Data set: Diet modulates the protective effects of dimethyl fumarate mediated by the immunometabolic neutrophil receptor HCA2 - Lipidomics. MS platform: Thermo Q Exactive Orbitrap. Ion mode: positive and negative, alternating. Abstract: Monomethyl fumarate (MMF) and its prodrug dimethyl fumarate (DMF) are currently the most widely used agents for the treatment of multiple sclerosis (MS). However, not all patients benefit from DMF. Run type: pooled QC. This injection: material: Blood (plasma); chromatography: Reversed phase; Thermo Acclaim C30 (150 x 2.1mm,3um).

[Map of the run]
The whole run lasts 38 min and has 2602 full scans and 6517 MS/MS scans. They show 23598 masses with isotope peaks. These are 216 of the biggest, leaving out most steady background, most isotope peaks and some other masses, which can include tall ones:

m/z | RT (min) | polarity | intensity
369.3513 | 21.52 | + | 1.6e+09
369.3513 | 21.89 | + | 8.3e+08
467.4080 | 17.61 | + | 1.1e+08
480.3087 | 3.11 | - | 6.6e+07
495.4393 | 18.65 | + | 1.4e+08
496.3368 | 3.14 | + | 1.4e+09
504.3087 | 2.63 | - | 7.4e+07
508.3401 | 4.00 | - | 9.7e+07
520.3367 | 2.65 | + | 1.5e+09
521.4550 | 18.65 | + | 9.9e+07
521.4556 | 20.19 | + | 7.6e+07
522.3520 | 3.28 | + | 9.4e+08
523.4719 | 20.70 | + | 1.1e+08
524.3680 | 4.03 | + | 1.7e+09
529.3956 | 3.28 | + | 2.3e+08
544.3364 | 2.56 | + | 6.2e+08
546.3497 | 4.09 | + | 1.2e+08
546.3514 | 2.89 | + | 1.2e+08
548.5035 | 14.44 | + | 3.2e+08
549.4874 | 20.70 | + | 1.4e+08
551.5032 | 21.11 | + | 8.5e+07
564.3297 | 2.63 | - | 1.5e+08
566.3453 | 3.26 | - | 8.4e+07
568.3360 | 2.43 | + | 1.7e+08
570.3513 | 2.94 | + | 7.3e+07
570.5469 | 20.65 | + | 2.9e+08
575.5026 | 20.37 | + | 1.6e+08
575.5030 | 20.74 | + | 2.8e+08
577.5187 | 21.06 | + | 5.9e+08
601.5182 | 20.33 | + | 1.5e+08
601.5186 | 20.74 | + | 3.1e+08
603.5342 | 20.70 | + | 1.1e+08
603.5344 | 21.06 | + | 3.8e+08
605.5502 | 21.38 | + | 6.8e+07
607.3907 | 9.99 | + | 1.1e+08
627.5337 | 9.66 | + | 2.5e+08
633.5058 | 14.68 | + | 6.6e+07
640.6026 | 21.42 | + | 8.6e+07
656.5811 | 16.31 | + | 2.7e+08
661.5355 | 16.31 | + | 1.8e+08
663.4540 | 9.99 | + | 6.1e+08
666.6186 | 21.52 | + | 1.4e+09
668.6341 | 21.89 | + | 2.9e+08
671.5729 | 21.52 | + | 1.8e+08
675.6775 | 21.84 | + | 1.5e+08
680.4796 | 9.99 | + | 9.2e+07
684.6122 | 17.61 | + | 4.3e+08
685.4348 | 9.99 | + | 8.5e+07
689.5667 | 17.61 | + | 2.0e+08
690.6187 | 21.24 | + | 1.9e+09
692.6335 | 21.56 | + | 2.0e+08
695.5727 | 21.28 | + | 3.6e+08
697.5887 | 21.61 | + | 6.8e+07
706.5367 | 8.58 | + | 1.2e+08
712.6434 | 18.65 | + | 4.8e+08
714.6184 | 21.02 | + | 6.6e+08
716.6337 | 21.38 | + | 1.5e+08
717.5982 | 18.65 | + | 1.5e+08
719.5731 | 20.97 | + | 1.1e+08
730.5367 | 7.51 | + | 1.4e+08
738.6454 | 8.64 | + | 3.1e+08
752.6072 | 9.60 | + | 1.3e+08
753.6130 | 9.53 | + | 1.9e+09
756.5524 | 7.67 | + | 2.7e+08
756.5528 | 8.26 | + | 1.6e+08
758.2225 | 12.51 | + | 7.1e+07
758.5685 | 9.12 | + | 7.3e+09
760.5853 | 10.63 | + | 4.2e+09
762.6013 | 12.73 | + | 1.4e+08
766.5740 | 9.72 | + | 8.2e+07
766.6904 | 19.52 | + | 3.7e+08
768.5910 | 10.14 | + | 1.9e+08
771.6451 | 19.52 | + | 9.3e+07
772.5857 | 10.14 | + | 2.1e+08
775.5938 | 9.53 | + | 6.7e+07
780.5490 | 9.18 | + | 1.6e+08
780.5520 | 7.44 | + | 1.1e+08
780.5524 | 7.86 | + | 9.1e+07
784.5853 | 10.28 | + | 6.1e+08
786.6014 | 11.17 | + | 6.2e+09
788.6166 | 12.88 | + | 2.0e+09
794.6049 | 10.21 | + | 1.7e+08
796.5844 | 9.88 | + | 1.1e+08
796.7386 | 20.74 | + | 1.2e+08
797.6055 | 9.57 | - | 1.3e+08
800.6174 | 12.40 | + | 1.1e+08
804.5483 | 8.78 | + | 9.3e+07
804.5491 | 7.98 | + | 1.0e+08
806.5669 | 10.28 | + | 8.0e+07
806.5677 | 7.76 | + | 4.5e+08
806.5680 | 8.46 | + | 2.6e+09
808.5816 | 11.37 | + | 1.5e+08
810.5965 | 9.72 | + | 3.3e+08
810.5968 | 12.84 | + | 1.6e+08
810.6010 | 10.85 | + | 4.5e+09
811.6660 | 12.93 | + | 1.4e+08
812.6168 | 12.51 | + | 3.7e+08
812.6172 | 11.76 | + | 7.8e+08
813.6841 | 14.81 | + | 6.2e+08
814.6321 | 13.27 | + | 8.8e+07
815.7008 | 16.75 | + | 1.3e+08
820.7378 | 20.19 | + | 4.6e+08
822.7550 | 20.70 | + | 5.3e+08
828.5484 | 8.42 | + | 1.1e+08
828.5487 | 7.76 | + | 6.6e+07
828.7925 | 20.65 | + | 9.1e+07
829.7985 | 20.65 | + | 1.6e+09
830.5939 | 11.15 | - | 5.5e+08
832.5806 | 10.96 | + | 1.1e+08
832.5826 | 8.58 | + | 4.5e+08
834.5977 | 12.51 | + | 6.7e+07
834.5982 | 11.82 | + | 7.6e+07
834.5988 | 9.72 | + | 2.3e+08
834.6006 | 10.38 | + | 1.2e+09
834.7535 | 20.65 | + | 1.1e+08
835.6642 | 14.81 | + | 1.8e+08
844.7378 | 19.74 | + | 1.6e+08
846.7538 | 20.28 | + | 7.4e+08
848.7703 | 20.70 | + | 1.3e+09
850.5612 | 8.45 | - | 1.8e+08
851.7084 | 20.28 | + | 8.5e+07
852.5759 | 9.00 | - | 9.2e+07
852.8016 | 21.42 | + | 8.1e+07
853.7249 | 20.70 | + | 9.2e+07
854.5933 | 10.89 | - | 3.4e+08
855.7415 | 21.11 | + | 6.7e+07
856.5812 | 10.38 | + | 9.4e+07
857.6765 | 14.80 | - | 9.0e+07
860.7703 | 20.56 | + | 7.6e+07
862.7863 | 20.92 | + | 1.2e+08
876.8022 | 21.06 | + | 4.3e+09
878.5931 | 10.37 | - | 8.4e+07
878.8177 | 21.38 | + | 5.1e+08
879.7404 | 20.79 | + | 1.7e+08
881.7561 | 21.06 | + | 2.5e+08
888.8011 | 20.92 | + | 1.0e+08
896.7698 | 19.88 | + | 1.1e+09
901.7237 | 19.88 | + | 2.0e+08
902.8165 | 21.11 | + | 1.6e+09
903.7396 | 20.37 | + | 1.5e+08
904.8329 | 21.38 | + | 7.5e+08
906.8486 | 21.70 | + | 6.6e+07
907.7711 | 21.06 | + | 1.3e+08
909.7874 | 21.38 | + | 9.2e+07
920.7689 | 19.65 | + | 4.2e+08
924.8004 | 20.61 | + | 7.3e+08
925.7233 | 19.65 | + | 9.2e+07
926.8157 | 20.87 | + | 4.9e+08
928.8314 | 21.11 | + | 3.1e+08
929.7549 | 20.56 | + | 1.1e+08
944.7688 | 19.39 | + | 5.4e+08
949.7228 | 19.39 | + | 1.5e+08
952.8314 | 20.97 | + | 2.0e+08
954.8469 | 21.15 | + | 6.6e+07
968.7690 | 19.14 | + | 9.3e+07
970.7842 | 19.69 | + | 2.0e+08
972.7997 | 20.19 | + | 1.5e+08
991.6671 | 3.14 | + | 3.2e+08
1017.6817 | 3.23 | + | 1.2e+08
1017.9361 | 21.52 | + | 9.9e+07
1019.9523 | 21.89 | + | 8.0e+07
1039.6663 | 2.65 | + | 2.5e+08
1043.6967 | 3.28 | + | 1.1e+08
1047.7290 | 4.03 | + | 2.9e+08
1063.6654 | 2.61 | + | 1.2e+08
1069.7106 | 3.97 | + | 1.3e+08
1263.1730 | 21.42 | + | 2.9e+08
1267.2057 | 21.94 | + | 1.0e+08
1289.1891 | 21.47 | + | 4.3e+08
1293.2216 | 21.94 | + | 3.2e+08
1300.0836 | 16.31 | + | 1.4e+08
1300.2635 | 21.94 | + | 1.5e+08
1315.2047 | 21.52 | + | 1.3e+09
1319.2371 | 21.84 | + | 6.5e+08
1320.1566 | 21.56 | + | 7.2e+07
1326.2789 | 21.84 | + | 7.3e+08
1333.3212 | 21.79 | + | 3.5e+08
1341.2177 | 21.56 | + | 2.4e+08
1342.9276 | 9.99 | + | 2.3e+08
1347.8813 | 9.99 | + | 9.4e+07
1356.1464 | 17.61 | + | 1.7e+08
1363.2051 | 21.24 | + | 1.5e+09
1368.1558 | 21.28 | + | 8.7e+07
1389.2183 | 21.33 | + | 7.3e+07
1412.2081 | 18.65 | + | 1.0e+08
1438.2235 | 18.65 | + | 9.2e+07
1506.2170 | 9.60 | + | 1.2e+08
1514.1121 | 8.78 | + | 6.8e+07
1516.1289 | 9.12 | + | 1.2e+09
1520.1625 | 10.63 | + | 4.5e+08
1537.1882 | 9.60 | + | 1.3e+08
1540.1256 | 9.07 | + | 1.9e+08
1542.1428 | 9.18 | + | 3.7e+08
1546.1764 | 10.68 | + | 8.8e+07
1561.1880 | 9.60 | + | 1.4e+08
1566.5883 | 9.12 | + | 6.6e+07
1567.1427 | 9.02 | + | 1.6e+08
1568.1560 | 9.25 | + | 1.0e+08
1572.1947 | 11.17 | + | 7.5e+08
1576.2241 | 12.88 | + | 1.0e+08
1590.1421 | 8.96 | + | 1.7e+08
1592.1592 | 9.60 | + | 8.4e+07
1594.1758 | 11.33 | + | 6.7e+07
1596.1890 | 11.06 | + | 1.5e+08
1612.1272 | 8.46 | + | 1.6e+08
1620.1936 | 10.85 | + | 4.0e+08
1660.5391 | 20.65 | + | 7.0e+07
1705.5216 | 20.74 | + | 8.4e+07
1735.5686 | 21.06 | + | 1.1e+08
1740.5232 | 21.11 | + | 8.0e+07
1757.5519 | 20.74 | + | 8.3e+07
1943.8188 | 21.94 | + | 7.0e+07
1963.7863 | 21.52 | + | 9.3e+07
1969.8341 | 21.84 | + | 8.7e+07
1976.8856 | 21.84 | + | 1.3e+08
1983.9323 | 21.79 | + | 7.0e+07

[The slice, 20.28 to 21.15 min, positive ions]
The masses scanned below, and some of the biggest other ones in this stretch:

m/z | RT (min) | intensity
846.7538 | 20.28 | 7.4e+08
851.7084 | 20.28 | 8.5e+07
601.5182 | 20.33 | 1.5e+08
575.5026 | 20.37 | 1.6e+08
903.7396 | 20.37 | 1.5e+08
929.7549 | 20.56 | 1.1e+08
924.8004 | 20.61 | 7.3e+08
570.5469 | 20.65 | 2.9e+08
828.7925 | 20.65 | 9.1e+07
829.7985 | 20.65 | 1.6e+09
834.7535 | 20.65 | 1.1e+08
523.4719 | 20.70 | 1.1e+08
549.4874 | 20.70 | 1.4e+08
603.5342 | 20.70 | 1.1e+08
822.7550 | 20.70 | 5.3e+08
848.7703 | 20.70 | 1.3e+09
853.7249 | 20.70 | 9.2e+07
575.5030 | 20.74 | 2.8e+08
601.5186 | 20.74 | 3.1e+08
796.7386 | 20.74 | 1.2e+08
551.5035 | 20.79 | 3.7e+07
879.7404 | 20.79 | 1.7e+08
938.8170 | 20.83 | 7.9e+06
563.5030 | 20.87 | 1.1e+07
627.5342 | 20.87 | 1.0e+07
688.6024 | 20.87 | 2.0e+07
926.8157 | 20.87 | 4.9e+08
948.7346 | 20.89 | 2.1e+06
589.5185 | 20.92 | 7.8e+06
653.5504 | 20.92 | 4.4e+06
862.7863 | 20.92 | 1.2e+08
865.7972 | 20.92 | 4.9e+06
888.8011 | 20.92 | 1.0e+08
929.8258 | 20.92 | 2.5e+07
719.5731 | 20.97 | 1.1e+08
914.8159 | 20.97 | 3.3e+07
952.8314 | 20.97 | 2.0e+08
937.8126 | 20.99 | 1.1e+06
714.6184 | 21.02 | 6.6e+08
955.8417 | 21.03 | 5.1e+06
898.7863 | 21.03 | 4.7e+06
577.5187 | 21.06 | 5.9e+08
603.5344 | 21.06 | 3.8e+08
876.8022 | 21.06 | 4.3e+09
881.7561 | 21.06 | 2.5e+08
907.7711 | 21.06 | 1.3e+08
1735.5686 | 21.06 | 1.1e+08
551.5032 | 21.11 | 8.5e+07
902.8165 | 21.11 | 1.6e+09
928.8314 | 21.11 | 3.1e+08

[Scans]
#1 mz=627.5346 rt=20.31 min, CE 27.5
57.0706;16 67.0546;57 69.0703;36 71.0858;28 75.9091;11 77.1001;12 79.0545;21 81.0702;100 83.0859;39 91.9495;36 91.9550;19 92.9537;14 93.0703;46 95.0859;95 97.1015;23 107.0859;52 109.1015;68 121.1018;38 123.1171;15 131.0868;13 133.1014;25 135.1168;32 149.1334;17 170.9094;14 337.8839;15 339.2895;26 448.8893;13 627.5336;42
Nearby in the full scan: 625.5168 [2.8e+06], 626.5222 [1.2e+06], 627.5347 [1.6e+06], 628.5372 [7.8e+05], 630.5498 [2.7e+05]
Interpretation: Likely formula C41H72O5 ([M+H-H2O]+, ion C41H71O4+). Confidence 0.83.

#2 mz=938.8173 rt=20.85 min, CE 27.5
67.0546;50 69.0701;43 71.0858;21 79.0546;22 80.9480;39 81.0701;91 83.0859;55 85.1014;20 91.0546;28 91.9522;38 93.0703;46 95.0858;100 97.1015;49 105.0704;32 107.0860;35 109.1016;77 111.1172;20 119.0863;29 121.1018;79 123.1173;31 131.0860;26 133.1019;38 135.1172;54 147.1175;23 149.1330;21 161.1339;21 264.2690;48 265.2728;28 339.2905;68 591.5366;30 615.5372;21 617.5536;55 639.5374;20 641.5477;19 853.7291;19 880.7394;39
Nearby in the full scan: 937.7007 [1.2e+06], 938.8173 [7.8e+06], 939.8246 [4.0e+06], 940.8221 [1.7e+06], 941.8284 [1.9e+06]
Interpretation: Fragment formulas: 121.1018 C9H13+, 109.1016 C8H13+, 95.0858 C7H11+, 81.0701 C6H9+. Ion formula C60H108NO6+; adduct and structure open. Confidence 0.93. Class: Glycerolipids.

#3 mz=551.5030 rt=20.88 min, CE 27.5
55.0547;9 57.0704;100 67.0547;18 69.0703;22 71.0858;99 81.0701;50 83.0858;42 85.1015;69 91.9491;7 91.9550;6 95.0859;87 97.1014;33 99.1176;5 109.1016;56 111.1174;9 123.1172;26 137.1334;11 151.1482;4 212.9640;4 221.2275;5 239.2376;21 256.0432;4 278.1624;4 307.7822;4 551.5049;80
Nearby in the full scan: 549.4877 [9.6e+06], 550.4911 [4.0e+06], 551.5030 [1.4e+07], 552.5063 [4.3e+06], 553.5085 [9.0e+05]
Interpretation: Ion formula C35H67O4+; adduct and structure open. Confidence 1.00. Class: Glycerolipids.

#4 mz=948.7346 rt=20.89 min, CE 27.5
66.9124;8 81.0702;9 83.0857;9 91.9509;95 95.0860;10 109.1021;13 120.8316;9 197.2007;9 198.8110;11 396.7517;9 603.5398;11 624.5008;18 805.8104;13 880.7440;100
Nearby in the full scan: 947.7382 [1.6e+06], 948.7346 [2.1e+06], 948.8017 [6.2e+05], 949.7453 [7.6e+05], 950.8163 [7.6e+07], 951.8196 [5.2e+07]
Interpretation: Low-mass fragments fit 109.1021 C8H13+, 95.0860 C7H11+, 83.0857 C6H11+, 81.0702 C6H9+. Formula: undetermined. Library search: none.

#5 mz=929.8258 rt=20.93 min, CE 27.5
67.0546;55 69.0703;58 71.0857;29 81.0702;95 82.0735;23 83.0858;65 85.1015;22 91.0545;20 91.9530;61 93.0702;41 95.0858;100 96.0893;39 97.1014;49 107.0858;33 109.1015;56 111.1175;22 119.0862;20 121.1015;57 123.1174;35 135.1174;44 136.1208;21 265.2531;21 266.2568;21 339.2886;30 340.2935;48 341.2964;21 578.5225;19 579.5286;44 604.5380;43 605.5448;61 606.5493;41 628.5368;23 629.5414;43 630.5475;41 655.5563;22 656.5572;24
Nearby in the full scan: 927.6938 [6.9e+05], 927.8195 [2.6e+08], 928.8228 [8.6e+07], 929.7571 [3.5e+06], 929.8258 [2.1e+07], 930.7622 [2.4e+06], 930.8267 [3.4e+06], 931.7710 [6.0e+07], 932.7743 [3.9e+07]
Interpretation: Ion formula C58H109N2O6+; adduct and structure open. Another ion of the same compound would help confirm this. Confidence 0.97.

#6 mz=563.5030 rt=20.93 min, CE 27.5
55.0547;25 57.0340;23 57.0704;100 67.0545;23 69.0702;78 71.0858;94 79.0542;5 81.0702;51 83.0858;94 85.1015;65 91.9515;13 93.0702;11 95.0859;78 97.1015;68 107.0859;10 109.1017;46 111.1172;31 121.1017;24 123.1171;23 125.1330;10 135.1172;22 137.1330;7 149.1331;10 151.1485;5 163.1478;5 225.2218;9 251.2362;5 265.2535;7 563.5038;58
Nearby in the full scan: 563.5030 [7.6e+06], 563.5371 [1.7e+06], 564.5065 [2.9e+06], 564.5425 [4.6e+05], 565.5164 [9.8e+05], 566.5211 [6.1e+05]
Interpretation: Likely formula C36H68O5 ([M+H-H2O]+, ion C36H67O4+). Confidence 0.96.

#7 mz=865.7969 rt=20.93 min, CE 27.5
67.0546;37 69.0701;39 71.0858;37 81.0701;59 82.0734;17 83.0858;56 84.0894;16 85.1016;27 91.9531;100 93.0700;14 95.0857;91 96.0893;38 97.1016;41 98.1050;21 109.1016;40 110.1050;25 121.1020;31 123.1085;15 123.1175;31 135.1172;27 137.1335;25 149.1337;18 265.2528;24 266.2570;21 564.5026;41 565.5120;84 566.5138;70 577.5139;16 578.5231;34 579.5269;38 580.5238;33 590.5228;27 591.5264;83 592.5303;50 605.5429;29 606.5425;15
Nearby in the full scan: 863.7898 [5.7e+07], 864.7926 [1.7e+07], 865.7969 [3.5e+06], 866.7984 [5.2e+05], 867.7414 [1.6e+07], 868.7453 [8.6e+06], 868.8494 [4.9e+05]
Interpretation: Ion formula C53H105N2O6+; adduct and structure open. Another ion of the same compound would help confirm this. Confidence 0.98.

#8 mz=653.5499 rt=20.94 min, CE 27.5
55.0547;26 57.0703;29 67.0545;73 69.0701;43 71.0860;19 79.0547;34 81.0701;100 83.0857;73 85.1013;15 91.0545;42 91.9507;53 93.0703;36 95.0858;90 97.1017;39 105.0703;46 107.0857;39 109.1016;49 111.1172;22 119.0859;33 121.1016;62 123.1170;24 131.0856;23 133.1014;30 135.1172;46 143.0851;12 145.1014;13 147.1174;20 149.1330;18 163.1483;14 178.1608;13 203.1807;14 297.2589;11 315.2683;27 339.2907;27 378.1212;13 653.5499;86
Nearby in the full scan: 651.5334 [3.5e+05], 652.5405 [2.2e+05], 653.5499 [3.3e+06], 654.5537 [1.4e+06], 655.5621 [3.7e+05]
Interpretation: Assigned ions: 121.1016 C9H13+, 109.1016 C8H13+, 95.0858 C7H11+, 83.0857 C6H11+, 81.0701 C6H9+, 67.0545 C5H7+. Ion formula C43H73O4+; adduct and structure open. Confidence 0.91. Class: Glycerolipids.

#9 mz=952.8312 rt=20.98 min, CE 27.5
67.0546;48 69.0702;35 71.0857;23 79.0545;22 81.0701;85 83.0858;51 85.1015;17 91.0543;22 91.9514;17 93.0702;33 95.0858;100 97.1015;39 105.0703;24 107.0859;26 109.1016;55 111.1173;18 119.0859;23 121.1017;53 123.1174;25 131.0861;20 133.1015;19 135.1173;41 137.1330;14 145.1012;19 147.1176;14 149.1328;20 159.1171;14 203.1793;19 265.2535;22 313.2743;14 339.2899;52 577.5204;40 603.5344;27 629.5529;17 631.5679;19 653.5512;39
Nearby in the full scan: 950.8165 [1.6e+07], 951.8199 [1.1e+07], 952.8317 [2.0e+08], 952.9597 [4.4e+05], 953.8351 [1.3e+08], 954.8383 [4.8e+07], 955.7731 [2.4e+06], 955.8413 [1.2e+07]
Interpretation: Fragments: 95.0858 C7H11+, 81.0701 C6H9+. Level 3: TG 58:6 | C61H106O6 | [M+NH4]+.

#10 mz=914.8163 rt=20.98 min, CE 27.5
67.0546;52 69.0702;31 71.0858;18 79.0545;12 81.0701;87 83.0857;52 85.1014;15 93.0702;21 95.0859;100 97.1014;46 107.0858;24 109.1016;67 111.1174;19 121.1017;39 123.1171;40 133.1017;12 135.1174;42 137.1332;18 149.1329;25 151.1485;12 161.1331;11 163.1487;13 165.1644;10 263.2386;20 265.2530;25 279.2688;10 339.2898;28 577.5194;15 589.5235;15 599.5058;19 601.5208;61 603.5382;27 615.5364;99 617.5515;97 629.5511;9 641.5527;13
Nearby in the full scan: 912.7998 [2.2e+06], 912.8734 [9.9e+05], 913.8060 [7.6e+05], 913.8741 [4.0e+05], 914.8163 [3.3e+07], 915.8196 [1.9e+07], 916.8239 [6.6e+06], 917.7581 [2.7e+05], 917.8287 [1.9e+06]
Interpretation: Fragment formulas: 617.5515 C40H73O4+, 615.5364 C40H71O4+, 601.5208 C39H69O4+, 109.1016 C8H13+, 95.0859 C7H11+, 81.0701 C6H9+. Lipid: TG 55:4 (C58H104O6, [M+NH4]+).

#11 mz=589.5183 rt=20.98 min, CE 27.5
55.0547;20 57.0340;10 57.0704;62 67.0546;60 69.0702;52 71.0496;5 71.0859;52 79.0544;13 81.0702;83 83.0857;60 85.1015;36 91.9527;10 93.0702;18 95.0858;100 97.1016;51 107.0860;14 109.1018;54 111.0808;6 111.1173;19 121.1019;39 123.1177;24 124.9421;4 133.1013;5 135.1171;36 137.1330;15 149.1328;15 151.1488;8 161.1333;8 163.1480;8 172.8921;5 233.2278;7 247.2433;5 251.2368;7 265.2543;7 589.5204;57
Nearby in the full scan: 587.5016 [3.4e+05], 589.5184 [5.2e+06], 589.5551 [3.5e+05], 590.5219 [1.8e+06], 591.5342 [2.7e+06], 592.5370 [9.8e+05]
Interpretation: Ion formula C38H69O4+; adduct and structure open. Confidence 0.99. Class: Glycerolipids.

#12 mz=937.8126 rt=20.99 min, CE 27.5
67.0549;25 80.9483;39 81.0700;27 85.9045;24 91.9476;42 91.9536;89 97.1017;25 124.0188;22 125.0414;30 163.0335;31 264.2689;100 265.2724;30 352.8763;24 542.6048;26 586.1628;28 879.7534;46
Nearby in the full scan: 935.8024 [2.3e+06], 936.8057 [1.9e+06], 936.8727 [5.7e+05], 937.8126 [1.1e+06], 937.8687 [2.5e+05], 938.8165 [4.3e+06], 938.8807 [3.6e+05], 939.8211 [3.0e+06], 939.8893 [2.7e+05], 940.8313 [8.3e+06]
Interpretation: Low-mass fragments fit 97.1017 C7H13+, 81.0700 C6H9+, 67.0549 C5H7+. Formula: undetermined. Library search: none.

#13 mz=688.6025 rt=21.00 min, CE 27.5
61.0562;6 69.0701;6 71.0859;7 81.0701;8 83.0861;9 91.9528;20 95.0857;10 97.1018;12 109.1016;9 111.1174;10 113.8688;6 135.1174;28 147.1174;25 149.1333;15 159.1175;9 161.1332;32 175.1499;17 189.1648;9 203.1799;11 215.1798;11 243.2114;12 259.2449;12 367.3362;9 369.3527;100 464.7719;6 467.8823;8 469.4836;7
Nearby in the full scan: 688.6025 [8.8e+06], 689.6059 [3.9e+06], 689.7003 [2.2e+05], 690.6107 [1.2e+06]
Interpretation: Peaks explained: 369.3527 C27H45+, 161.1332 C12H17+, 147.1174 C11H15+, 135.1174 C10H15+. Lipid: CE 20:5 (C47H74O2, [M+NH4]+).

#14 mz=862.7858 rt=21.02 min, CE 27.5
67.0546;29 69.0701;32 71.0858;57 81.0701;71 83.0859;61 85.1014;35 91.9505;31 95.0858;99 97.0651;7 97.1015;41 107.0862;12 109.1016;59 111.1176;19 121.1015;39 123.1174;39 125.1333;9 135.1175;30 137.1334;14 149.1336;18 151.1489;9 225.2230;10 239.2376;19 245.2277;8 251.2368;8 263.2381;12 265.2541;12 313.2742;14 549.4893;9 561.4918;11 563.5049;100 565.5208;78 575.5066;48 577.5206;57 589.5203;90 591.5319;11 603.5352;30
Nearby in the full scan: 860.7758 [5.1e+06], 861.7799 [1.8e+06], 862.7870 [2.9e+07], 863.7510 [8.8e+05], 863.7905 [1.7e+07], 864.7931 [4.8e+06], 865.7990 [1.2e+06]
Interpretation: Lipid: TG 51:2 (C54H100O6, [M+NH4]+). Sum composition; the individual chains are not resolved.

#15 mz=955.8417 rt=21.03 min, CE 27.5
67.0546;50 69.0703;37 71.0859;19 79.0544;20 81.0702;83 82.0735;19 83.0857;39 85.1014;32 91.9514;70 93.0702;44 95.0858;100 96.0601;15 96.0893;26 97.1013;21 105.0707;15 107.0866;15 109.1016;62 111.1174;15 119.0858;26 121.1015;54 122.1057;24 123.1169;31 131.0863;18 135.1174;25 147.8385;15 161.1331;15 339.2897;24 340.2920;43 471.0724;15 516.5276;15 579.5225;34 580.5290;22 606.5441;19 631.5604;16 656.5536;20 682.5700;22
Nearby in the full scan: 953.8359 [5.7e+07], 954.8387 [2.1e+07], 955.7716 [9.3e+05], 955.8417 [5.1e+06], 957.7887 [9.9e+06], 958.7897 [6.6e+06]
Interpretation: Ion formula C60H111N2O6+; adduct and structure open. Another ion of the same compound would help confirm this. Confidence 0.97.

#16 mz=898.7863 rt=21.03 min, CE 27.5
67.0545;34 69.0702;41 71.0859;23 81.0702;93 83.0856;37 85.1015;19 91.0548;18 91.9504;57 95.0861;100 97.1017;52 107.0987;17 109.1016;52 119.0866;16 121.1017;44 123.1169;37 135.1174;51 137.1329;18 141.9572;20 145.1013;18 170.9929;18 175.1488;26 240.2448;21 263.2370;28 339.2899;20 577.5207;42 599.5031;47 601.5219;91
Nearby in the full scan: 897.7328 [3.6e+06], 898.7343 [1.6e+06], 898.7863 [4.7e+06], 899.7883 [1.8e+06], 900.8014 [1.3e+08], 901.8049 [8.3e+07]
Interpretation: triacylglycerol; TG 54:5; C57H100O6; [M+NH4]+.

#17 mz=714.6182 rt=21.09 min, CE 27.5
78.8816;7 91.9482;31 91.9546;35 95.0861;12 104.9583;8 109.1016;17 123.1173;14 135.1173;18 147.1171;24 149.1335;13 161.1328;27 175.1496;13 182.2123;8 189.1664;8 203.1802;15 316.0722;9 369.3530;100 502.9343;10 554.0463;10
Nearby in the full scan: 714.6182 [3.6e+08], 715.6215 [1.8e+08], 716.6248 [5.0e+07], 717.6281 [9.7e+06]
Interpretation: Fragment formulas: 369.3530 C27H45+, 161.1328 C12H17+, 147.1171 C11H15+. cholesteryl ester; CE 22:6; C49H76O2; [M+NH4]+. The chain is known only by its carbons and double bonds.

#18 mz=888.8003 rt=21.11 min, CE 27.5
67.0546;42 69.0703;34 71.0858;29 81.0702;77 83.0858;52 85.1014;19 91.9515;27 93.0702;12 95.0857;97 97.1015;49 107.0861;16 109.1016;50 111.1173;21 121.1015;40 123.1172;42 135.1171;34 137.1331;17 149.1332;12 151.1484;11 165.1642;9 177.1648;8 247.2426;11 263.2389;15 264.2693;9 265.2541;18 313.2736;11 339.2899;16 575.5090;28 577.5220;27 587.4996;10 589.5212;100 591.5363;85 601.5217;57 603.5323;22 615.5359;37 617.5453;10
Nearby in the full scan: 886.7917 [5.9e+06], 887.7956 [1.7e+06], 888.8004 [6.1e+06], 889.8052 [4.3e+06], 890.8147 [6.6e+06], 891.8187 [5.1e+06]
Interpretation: Fragment formulas: 601.5217 C39H69O4+, 591.5363 C38H71O4+, 589.5212 C38H69O4+, 95.0857 C7H11+, 83.0858 C6H11+, 81.0702 C6H9+. Lipid: TG 53:3 (C56H102O6, [M+NH4]+).

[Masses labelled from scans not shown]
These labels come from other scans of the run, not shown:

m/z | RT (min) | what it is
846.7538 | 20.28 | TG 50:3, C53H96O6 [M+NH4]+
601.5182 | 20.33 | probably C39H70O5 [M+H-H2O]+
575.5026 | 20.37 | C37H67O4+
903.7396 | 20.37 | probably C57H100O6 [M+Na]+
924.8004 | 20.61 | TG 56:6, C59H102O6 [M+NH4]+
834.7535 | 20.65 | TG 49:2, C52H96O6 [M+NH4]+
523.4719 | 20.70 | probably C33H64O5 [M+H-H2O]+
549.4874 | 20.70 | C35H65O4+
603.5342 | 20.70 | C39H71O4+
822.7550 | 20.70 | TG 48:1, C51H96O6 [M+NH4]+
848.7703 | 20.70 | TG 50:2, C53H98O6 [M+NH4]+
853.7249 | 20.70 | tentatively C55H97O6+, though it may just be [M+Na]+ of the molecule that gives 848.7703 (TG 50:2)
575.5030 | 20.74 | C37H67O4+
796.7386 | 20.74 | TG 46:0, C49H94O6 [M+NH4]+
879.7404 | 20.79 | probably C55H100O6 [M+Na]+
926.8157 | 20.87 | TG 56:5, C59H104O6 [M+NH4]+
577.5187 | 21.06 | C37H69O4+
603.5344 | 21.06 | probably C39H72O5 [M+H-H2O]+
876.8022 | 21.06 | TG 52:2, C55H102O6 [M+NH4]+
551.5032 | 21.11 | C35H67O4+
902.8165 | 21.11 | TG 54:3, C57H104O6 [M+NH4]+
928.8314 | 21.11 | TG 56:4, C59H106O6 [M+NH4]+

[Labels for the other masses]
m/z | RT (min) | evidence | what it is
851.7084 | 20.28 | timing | probably [M+Na]+ of the molecule that gives 846.7538 (TG 50:3)
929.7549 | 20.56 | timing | probably [M+Na]+ of the molecule that gives 924.8004 (TG 56:6)
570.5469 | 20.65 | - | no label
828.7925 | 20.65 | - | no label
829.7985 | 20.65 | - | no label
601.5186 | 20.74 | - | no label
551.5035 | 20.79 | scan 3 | C35H67O4+
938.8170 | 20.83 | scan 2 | C60H108NO6+
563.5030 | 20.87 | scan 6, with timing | C36H67O4+, probably an in-source fragment of the molecule that gives 862.7863 (TG 51:2)
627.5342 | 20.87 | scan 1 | probably C41H72O5 [M+H-H2O]+
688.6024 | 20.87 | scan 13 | CE 20:5, C47H74O2 [M+NH4]+
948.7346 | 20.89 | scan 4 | no label
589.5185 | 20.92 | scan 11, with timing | C38H69O4+, probably an in-source fragment of the molecule that gives 862.7863 (TG 51:2)
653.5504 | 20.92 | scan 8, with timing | C43H73O4+, probably an in-source fragment of the molecule that gives 952.8314 (TG 58:6)
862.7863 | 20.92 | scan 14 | TG 51:2, C54H100O6 [M+NH4]+
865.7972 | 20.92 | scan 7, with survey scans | probably an isotope peak of 862.7863, and not the ion that its scan alone suggests
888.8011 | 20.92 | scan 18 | TG 53:3, C56H102O6 [M+NH4]+
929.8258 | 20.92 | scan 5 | probably C58H109N2O6+
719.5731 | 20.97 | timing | probably [M+Na]+ of the molecule that gives 714.6184 (CE 22:6)
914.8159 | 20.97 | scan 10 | TG 55:4, C58H104O6 [M+NH4]+
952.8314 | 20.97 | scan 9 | TG 58:6, C61H106O6 [M+NH4]+
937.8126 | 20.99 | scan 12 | no label
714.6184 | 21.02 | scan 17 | CE 22:6, C49H76O2 [M+NH4]+
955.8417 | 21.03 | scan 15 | probably C60H111N2O6+
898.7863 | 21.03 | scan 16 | TG 54:5, C57H100O6 [M+NH4]+
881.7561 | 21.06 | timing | probably [M+Na]+ of the molecule that gives 876.8022 (TG 52:2)
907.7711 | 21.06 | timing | probably [M+Na]+ of the molecule that gives 902.8165 (TG 54:3)
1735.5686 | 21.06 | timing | probably [2M+NH4]+ of the molecule that gives 876.8022 (TG 52:2)

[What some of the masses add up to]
- At 20.28 min, 2 masses probably come from one molecule, TG 50:3 (C53H96O6): 846.7538 [M+NH4]+ and 851.7084 [M+Na]+.
- At 20.61 min, 2 masses probably come from one molecule, TG 56:6 (C59H102O6): 924.8004 [M+NH4]+ and 929.7549 [M+Na]+.
- At 20.92 min, 3 masses probably come from one molecule, TG 51:2 (C54H100O6): 862.7863 [M+NH4]+, 563.5030 fragment and 589.5185 fragment.
- At 20.97 min, 2 masses probably come from one molecule, TG 58:6 (C61H106O6): 952.8314 [M+NH4]+ and 653.5504 fragment.
- At 21.02 min, 2 masses probably come from one molecule, CE 22:6 (C49H76O2): 714.6184 [M+NH4]+ and 719.5731 [M+Na]+.
- At 21.06 min, 3 masses probably come from one molecule, TG 52:2 (C55H102O6): 876.8022 [M+NH4]+, 881.7561 [M+Na]+ and 1735.5686 [2M+NH4]+.
- At 21.11 min, 2 masses probably come from one molecule, TG 54:3 (C57H104O6): 902.8165 [M+NH4]+ and 907.7711 [M+Na]+.